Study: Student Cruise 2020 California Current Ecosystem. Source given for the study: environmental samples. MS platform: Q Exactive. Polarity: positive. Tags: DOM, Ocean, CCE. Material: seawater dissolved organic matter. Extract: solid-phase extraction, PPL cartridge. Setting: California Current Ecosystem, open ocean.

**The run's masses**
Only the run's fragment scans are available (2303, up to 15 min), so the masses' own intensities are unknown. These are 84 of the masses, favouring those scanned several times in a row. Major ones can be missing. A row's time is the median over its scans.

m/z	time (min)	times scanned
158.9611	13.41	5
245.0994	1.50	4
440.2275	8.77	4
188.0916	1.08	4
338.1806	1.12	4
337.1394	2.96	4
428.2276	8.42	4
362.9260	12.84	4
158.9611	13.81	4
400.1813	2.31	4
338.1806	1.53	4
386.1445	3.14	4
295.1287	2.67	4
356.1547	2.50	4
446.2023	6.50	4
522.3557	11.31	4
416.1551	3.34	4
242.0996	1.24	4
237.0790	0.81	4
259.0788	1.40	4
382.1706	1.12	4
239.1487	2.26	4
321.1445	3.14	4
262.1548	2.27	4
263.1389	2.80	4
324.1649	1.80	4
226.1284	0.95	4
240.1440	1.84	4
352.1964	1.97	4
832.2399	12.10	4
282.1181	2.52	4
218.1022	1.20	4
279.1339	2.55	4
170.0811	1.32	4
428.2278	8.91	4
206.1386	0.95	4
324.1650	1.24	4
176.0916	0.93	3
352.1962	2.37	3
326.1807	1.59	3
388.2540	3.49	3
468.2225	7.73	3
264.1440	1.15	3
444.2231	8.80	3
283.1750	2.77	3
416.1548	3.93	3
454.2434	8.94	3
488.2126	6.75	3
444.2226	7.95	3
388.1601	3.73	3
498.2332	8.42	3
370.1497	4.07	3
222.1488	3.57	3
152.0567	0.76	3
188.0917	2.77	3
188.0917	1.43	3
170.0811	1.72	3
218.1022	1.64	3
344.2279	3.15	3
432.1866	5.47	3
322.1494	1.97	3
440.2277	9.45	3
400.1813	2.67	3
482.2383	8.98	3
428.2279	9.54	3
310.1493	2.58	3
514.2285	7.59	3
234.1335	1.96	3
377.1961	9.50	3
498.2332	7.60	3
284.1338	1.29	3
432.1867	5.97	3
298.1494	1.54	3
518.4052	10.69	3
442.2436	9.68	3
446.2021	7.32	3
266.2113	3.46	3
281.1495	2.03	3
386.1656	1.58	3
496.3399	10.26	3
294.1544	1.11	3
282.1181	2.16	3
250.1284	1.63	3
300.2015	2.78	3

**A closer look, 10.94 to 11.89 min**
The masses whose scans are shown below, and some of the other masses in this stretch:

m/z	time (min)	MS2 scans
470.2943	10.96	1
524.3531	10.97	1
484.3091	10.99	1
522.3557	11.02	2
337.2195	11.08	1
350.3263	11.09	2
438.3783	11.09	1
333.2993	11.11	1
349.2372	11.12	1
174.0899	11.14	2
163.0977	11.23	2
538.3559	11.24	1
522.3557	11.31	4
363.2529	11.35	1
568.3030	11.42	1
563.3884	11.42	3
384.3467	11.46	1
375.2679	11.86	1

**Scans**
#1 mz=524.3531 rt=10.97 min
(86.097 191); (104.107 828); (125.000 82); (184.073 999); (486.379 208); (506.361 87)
Fragments with one fitting formula: 104.107 C5H14NO+, 86.097 C5H12N+. Commonly read as 104.107 (choline), though other structures fit. No formula scored well. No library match.

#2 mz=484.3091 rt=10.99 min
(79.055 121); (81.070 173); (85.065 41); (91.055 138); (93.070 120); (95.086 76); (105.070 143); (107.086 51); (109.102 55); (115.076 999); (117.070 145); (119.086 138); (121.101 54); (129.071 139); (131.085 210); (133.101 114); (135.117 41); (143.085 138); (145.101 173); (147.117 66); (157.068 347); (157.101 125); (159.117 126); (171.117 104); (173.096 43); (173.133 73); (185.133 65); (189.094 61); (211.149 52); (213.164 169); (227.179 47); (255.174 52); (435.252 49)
Ion formula probably C26H46NO5S+. Estimated probability 0.86.

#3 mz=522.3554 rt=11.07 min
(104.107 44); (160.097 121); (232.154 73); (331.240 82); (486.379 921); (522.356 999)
Ion formula probably C28H53KNO5+. Another ion of the same compound would help confirm this.

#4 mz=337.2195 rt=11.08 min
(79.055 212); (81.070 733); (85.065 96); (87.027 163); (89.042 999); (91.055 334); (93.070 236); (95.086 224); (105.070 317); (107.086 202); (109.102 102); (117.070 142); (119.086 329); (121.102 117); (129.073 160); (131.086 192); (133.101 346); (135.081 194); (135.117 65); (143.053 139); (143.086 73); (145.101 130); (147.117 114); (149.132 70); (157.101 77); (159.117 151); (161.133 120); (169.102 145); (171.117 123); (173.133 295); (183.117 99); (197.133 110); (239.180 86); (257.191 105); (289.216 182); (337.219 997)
Fragments with one fitting formula: 133.101 C10H13+, 119.086 C9H11+, 105.070 C8H9+, 91.055 C7H7+, 81.070 C6H9+. Commonly read as 91.055 (benzyl or tropylium), though other structures fit. Formula candidates: C20H33O2S+ 0.87. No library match. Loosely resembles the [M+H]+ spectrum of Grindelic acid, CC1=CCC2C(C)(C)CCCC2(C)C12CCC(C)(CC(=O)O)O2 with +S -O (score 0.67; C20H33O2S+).

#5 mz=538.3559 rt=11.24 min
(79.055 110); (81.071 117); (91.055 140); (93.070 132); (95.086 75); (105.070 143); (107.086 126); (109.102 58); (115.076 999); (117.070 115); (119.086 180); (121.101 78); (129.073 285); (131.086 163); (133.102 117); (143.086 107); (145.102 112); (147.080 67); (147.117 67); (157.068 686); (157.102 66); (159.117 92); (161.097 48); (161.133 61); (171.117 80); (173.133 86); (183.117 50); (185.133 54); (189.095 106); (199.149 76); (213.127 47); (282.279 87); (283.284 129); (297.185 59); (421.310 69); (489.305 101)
Fragments with one fitting formula: 131.086 C10H11+, 119.086 C9H11+, 115.076 C6H11O2+, 105.070 C8H9+, 91.055 C7H7+. Formula candidates: C30H52NO5S+ 0.86. Top candidate: [M+H]+ of C30H51NO5S. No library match.

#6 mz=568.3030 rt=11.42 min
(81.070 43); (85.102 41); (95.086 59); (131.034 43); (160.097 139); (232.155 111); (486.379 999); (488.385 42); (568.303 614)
Fragments with one fitting formula: 160.097 C7H14NO3+, 95.086 C7H11+. No formula scored well. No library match.

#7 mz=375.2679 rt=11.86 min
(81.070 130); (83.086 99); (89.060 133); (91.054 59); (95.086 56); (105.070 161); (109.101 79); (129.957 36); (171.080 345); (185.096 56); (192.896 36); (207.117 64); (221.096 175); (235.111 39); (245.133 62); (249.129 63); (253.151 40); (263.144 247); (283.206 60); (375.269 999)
Ion formula probably C27H35O+. A better scan would help confirm this. Estimated probability 0.78.

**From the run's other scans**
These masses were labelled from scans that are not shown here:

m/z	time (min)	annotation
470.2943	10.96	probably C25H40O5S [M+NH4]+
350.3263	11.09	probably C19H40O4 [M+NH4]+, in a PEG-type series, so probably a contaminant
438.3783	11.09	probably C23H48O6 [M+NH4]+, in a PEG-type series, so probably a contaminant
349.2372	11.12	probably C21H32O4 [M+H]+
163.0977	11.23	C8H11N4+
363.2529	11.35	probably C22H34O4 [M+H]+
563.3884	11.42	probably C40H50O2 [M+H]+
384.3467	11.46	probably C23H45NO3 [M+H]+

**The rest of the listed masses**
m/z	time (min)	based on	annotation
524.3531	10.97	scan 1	not assigned
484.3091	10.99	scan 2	tentatively C26H46NO5S+
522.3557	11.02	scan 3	tentatively C28H53KNO5+
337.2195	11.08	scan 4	not assigned
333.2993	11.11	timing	probably [M+H]+ of the molecule that gives 350.3263 (C19H40O4), in a PEG-type series, so probably a contaminant
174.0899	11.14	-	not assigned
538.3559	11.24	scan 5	not assigned
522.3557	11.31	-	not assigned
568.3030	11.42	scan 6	not assigned
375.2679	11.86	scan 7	tentatively C27H35O+

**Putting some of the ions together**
- At 11.09 min, 2 masses probably come from one molecule, C19H40O4, in a PEG-type series, so probably a contaminant: 350.3263 [M+NH4]+ and 333.2993 [M+H]+.